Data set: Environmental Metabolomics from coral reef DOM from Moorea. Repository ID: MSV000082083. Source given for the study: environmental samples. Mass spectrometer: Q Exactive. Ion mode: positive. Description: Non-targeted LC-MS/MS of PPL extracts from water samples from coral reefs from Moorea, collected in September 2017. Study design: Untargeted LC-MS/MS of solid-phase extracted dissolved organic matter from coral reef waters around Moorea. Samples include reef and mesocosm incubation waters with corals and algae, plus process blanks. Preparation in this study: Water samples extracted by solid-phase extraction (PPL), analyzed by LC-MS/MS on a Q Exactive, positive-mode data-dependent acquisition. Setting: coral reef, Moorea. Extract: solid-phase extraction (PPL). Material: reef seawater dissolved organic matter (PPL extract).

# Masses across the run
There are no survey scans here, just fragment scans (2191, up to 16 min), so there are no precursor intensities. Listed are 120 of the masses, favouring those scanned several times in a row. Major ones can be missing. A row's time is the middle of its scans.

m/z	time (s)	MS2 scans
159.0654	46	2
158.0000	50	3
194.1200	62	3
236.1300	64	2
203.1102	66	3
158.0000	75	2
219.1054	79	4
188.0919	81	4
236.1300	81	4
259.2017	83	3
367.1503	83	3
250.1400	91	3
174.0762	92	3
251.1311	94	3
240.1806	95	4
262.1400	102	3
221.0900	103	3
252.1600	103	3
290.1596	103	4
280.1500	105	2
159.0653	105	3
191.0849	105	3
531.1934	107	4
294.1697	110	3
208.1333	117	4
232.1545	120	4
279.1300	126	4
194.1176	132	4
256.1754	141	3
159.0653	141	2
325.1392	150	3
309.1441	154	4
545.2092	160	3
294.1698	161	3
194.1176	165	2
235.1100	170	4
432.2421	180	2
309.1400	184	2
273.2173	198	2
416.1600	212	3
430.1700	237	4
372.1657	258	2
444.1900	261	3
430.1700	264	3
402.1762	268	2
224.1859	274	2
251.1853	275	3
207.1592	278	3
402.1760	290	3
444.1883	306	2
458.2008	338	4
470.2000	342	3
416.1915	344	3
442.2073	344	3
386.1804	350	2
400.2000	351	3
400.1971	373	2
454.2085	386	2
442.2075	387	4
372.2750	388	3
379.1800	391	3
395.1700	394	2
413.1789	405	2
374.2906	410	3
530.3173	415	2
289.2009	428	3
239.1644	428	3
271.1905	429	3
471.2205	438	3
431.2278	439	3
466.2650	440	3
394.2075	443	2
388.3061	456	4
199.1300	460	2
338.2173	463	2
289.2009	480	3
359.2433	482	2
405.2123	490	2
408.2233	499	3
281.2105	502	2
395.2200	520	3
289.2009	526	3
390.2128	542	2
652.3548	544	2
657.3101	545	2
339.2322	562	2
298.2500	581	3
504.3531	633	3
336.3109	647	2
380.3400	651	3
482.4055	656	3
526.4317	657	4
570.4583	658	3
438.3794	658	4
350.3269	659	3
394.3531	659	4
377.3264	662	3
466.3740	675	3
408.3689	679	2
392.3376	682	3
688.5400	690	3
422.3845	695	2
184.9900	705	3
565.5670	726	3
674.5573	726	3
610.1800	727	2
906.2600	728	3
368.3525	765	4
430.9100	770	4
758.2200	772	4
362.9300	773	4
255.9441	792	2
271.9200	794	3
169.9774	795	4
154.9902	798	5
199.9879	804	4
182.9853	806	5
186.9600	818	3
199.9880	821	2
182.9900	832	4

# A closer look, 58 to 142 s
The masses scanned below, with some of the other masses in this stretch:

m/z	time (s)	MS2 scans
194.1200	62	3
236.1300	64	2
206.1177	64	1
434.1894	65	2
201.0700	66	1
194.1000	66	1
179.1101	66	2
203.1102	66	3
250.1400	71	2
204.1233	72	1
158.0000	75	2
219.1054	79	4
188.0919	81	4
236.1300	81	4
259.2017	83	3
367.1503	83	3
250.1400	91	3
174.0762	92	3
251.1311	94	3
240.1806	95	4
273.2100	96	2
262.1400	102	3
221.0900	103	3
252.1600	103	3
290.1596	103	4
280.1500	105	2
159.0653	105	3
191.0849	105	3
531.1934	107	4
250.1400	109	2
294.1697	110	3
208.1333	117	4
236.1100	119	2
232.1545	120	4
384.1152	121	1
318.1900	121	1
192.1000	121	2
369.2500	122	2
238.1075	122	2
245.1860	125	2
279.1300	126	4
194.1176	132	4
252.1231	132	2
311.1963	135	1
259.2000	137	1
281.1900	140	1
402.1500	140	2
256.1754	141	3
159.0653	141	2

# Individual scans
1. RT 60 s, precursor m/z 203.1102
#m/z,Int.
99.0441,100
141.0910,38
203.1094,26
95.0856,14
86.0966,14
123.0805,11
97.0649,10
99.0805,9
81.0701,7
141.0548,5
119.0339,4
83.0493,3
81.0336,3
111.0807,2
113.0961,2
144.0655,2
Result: Fragments with one fitting formula: 141.0910 C8H13O2+, 99.0805 C6H11O+, 99.0441 C5H7O2+, 97.0649 C6H9O+, 95.0856 C7H11+, 81.0701 C6H9+. Formula: undetermined. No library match.

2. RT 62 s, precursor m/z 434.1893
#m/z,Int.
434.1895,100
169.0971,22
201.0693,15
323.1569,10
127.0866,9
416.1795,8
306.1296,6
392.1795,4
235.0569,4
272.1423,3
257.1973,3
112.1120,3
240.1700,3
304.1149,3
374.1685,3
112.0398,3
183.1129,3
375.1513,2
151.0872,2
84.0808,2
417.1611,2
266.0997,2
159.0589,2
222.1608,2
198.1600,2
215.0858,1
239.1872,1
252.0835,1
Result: Ion C17H32N5O4S2+, likely [M+H]+ of C17H31N5O4S2; structure open. Confidence 0.86. Class: Carboxylic acids and derivatives.
Fragment ions: 84.0808 C5H10N+; 112.0398 C5H6NO2+; 112.1120 C7H14N+; 127.0866 C6H11N2O+; 151.0872 C8H11N2O+; 159.0589 C6H11N2OS+; 169.0971 C8H13N2O2+; 183.1129 C9H15N2O2+; 198.1600 C10H20N3O+; 222.1608 C12H20N3O+; 239.1872 C12H23N4O+; 240.1700 C12H22N3O2+; 257.1973 C12H25N4O2+; 266.0997 C9H20N3O2S2+; 272.1423 C12H22N3O2S+; 304.1149 C12H22N3O2S2+; 306.1296 C12H24N3O2S2+; 323.1569 C12H27N4O2S2+; 374.1685 C15H28N5O2S2+ (C2H4O2 lost); 375.1513 C15H27N4O3S2+ (C2H5NO lost); 392.1795 C15H30N5O3S2+ (C2H2O lost); 416.1795 C17H30N5O3S2+ (H2O lost); 434.1895 precursor

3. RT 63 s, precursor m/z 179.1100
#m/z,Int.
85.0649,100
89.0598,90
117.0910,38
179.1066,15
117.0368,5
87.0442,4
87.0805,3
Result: Formula C8H18O2S ([M+H]+), rings plus double bonds: 0. No structure assigned.
Fragment ions: 85.0649 C5H9O+; 87.0442 C4H7O2+; 117.0368 C5H9OS+; 117.0910 C6H13O2+ (C2H6S lost)

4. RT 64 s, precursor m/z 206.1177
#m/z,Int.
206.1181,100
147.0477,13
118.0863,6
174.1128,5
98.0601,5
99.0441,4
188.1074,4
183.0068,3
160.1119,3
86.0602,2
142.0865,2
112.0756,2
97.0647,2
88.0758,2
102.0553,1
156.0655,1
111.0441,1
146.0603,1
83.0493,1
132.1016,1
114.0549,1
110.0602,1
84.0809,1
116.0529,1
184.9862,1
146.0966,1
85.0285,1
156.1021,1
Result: Composition C12H16NO2+; not identified further. Confidence 0.93.
Fragment ions: 83.0493 C5H7O+; 84.0809 C5H10N+; 85.0285 C4H5O2+; 86.0602 C4H8NO+; 88.0758 C4H10NO+; 97.0647 C6H9O+; 98.0601 C5H8NO+; 99.0441 C5H7O2+; 102.0553 C4H8NO2+; 110.0602 C6H8NO+ (C6H8O lost); 111.0441 C6H7O2+ (C6H9N lost); 112.0756 C6H10NO+ (C6H6O lost); 114.0549 C5H8NO2+ (C7H8 lost); 118.0863 C5H12NO2+ (C7H4 lost); 142.0865 C7H12NO2+ (C5H4 lost); 146.0603 C9H8NO+ (C3H8O lost); 146.0966 C10H12N+ (C2H4O2 lost); 156.1021 C8H14NO2+ (C4H2 lost); 160.1119 C11H14N+ (CH2O2 lost); 188.1074 C12H14NO+ (H2O lost); 206.1181 precursor

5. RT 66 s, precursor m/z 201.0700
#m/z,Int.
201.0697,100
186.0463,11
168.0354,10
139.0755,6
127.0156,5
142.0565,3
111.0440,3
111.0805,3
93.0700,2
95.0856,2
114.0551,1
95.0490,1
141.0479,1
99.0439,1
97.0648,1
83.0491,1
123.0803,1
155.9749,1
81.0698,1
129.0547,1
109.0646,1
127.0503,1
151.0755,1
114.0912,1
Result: Ion C8H13N2O2S+, likely [M+H]+ of C8H12N2O2S; structure open. Confidence 0.81.
Fragment ions: 81.0698 C6H9+; 83.0491 C5H7O+; 93.0700 C7H9+; 95.0490 C6H7O+; 95.0856 C7H11+; 97.0648 C6H9O+; 99.0439 C5H7O2+; 109.0646 C7H9O+ (CH4N2OS lost); 111.0440 C6H7O2+ (C2H6N2S lost); 111.0805 C7H11O+ (CH2N2OS lost); 114.0551 C5H8NO2+ (C3H5NS lost); 114.0912 C6H12NO+ (C2HNOS lost); 123.0803 C8H11O+ (H2N2OS lost); 127.0503 C5H7N2O2+ (C3H6S lost); 139.0755 C8H11O2+ (H2N2S lost); 141.0479 C6H9N2S+ (C2H4O2 lost); 168.0354 C7H8N2OS+•; 186.0463 C7H10N2O2S+•; 201.0697 precursor

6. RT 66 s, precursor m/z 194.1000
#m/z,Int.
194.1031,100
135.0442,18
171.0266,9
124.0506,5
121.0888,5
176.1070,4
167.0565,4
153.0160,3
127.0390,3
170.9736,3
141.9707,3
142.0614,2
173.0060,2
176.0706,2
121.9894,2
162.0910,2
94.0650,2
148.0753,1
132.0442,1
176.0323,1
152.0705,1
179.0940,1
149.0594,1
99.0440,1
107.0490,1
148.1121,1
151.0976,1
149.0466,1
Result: Fragments with one fitting formula: 148.1121 C10H14N+, 94.0650 C6H8N+. Formula: undetermined. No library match.

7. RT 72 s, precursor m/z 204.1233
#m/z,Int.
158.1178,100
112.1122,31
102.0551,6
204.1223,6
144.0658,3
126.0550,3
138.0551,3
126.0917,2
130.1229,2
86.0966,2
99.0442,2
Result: Composition C9H18NO4+; not identified further. Confidence 1.00. Class: Carboxylic acids and derivatives.
Fragment ions: 102.0551 C4H8NO2+; 112.1122 C7H14N+ (C2H4O4 lost); 158.1178 C8H16NO2+ (CH2O2 lost); 204.1223 precursor

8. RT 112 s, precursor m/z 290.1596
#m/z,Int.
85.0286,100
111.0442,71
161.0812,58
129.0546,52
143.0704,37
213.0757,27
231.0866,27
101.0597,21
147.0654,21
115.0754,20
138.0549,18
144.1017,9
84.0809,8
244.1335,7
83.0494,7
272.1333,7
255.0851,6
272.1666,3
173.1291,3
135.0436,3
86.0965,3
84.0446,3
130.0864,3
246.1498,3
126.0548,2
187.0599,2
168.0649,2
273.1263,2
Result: [M+H]+ of CAR 6:1;O2, C13H23NO6 (rule-based lipid annotation).
Fragment ions: 83.0494 C5H7O+; 84.0809 C5H10N+; 85.0286 C4H5O2+; 101.0597 C5H9O2+; 111.0442 C6H7O2+; 115.0754 C6H11O2+; 129.0546 C6H9O3+; 138.0549 C7H8NO2+; 143.0704 C7H11O3+; 144.1017 C7H14NO2+; 147.0654 C6H11O4+; 161.0812 C7H13O4+; 213.0757 C10H13O5+; 231.0866 C10H15O6+ (C3H9N lost)

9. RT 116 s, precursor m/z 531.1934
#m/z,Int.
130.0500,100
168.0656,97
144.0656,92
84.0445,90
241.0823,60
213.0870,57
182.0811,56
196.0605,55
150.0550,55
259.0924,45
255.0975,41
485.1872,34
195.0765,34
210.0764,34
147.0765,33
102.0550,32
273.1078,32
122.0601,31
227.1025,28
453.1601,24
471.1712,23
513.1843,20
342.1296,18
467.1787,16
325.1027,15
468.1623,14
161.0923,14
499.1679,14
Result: Ion C21H31N4O12+, likely [M+H]+ of C21H30N4O12; structure open. Confidence 0.91. Class: Carboxylic acids and derivatives.
Fragment ions: 84.0445 C4H6NO+; 102.0550 C4H8NO2+; 122.0601 C7H8NO+; 130.0500 C5H8NO3+; 144.0656 C6H10NO3+; 147.0765 C5H11N2O3+; 150.0550 C8H8NO2+; 161.0923 C6H13N2O3+; 168.0656 C8H10NO3+; 182.0811 C9H12NO3+; 195.0765 C9H11N2O3+; 196.0605 C9H10NO4+; 210.0764 C10H12NO4+; 213.0870 C9H13N2O4+; 227.1025 C10H15N2O4+; 241.0823 C10H13N2O5+; 255.0975 C11H15N2O5+; 259.0924 C10H15N2O6+; 273.1078 C11H17N2O6+; 325.1027 C14H17N2O7+; 342.1296 C14H20N3O7+; 453.1601 C16H27N3O12+•; 467.1787 C20H27N4O9+ (CH2O2 + H2O lost); 468.1623 C20H26N3O10+ (CH5NO2 lost); 471.1712 C19H27N4O10+ (C2H4O2 lost); 485.1872 C20H29N4O10+ (CH2O2 lost); 499.1679 C20H27N4O11+ (CH4O lost); 513.1843 C21H29N4O11+ (H2O lost)

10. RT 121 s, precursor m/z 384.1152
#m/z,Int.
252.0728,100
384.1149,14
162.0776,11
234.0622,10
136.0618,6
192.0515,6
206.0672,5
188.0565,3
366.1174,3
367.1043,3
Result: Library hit: S-N6-succinyladenosine; C14H17N5O8; [M+H]+; O=C(O)CC(Nc1ncnc2c1ncn2C1OC(CO)C(O)C1O)C(=O)O. Belongs to Nucleosides, nucleotides, and analogues / Purine nucleosides.
Fragment ions: 136.0618 C5H6N5+ protonated adenine; 162.0776 C7H8N5+; 188.0565 C8H6N5O+; 192.0515 C7H6N5O2+; 206.0672 C8H8N5O2+; 234.0622 C9H8N5O3+; 252.0728 C9H10N5O4+ (piece *n1cnc2c(NC(CC(=O)O)C(=O)O)ncnc21); 384.1149 precursor

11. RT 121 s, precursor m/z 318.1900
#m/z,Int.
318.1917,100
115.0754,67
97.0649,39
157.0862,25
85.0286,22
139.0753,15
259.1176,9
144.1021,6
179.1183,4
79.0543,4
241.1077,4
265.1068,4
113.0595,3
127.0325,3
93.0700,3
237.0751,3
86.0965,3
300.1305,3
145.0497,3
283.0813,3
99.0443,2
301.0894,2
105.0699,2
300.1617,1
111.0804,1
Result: Composition C15H28NO6+; not identified further. Confidence 0.99.
Fragment ions: 79.0543 C6H7+; 85.0286 C4H5O2+; 86.0965 C5H12N+; 93.0700 C7H9+; 97.0649 C6H9O+; 113.0595 C6H9O2+; 115.0754 C6H11O2+; 139.0753 C8H11O2+; 144.1021 C7H14NO2+; 145.0497 C6H9O4+; 157.0862 C8H13O3+; 241.1077 C12H17O5+; 259.1176 C12H19O6+ (C3H9N lost); 318.1917 precursor

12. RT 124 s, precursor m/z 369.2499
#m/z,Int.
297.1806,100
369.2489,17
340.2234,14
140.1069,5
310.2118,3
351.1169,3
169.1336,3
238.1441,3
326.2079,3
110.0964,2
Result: Ranked ion formulas (unconfirmed): C18H33N4O4+ 0.80. The first would be C18H32N4O4 as [M+H]+. If C18H33N4O4+: fragment formulas: 340.2234 C17H30N3O4+, 297.1806 C15H25N2O4+, 140.1069 C8H14NO+. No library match.

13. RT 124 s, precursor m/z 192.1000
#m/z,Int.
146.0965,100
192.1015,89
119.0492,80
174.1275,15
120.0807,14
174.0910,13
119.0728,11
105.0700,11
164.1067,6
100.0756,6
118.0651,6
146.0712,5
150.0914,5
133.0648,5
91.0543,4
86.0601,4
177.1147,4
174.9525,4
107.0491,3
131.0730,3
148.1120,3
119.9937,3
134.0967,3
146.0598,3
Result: Composition C11H14NO2+; not identified further. Confidence 0.92.
Fragment ions: 86.0601 C4H8NO+; 91.0543 C7H7+; 100.0756 C5H10NO+ (C6H4O lost); 105.0700 C8H9+ (C3H5NO2 lost); 118.0651 C8H8N+ (C3H6O2 lost); 119.0492 C8H7O+ (C3H7NO lost); 119.0728 C8H9N+•; 120.0807 C8H10N+ (C3H4O2 lost); 133.0648 C9H9O+ (C2H5NO lost); 146.0965 C10H12N+ (CH2O2 lost); 150.0914 C9H12NO+ (C2H2O lost); 164.1067 C10H14NO+ (CO lost); 174.0910 C11H12NO+ (H2O lost); 192.1015 precursor

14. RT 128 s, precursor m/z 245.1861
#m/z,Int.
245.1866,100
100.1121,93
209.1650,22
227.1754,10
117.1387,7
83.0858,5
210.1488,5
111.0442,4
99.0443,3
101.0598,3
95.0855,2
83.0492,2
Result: Ion C12H25N2O3+, likely [M+H]+ of C12H24N2O3; structure open. Confidence 0.98.
Candidates for C12H24N2O3 [M+H]+, with the chance of each: 22% 6-(6-aminohexylamino)-6-oxohexanoic acid, NCCCCCCNC(=O)CCCCC(=O)O (in silico); 78% something else
Fragment ions: 83.0858 C6H11+; 100.1121 C6H14N+; 111.0442 C6H7O2+; 117.1387 C6H17N2+; 209.1650 C12H21N2O+ (2 H2O lost); 210.1488 C12H20NO2+ (H2O + NH3 lost); 227.1754 C12H23N2O2+ (H2O lost); 245.1866 precursor

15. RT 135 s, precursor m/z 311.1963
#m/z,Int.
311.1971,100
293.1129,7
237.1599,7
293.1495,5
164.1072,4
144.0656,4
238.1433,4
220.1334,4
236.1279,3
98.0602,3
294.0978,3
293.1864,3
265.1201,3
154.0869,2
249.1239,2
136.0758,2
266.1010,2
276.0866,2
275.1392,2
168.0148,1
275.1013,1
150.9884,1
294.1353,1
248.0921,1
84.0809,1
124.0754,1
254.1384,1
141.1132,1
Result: Tentative composition C16H27N2O4+. Another ion of the same compound would help confirm this. Confidence 0.62.
Fragment ions: 84.0809 C5H10N+; 98.0602 C5H8NO+; 124.0754 C7H10NO+; 136.0758 C8H10NO+; 144.0656 C6H10NO3+; 154.0869 C8H12NO2+; 164.1072 C10H14NO+; 220.1334 C13H18NO2+ (C3H9NO2 lost); 236.1279 C13H18NO3+ (C3H9NO lost); 237.1599 C13H21N2O2+ (C3H6O2 lost); 238.1433 C13H20NO3+ (C3H7NO lost); 249.1239 C13H17N2O3+; 254.1384 C13H20NO4+ (C3H7N lost); 293.1864 C16H25N2O3+ (H2O lost); 311.1971 precursor

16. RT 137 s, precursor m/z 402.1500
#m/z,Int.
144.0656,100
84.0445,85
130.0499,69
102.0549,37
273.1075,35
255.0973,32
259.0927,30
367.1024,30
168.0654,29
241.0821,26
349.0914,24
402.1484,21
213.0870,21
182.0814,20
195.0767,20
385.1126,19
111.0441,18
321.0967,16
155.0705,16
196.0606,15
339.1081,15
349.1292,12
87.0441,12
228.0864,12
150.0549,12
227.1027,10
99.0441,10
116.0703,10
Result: Composition C16H24N3O9+; not identified further. Confidence 0.97. Class: Carboxylic acids and derivatives.
Fragment ions: 84.0445 C4H6NO+; 87.0441 C4H7O2+; 99.0441 C5H7O2+; 102.0549 C4H8NO2+; 111.0441 C6H7O2+; 116.0703 C5H10NO2+; 130.0499 C5H8NO3+; 144.0656 C6H10NO3+; 150.0549 C8H8NO2+; 155.0705 C8H11O3+; 168.0654 C8H10NO3+; 182.0814 C9H12NO3+; 195.0767 C9H11N2O3+; 196.0606 C9H10NO4+; 213.0870 C9H13N2O4+; 227.1027 C10H15N2O4+; 228.0864 C10H14NO5+; 241.0821 C10H13N2O5+; 255.0973 C11H15N2O5+; 259.0927 C10H15N2O6+; 273.1075 C11H17N2O6+; 402.1484 precursor

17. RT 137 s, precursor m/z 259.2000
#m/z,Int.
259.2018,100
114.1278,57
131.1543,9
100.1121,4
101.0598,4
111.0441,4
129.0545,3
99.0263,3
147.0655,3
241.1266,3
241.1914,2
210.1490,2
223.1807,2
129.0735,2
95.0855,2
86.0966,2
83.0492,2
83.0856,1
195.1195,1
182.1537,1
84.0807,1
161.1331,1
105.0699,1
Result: Fragments with one fitting formula: 131.1543 C7H19N2+, 129.0545 C6H9O3+, 114.1278 C7H16N+, 101.0598 C5H9O2+, 100.1121 C6H14N+. Formula: undetermined. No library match.

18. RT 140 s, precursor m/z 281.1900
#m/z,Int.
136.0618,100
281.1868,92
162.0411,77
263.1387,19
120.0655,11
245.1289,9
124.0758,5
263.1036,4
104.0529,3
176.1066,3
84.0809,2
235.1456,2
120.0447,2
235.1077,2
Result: Fragments with one fitting formula: 120.0655 C4H10NO3+. Formula: undetermined. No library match.

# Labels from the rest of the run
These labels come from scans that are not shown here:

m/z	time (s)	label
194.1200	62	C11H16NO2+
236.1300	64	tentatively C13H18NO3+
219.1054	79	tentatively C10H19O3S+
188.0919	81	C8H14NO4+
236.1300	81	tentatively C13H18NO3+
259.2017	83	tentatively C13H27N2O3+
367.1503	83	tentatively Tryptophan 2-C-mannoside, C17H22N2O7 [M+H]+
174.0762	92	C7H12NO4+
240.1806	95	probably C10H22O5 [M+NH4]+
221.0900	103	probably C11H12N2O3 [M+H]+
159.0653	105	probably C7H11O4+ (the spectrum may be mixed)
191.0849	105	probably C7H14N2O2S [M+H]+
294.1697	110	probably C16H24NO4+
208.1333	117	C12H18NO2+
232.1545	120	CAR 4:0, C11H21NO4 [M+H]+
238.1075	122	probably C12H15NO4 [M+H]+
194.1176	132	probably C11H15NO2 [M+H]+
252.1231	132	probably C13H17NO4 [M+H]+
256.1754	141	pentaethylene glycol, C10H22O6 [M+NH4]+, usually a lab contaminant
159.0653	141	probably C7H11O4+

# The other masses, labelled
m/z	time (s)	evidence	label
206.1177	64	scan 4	C12H16NO2+
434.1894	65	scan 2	probably C17H31N5O4S2 [M+H]+
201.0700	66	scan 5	probably C8H12N2O2S [M+H]+
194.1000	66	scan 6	unlabelled
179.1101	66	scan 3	probably C8H18O2S [M+H]+
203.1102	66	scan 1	unlabelled
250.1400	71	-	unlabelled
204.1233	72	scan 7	C9H18NO4+
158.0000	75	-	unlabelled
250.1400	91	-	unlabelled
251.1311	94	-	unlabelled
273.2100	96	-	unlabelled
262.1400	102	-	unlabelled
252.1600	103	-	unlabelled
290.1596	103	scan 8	CAR 6:1;O2, C13H23NO6 [M+H]+
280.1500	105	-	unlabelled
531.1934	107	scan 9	probably C21H30N4O12 [M+H]+
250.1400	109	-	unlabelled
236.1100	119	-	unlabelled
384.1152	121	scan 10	putatively S-N6-succinyladenosine, C14H17N5O8 [M+H]+
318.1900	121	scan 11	C15H28NO6+
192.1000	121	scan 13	C11H14NO2+
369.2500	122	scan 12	unlabelled
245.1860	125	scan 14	probably C12H24N2O3 [M+H]+
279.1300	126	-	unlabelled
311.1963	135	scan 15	tentatively C16H27N2O4+
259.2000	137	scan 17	unlabelled
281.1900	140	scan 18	unlabelled
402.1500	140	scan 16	C16H24N3O9+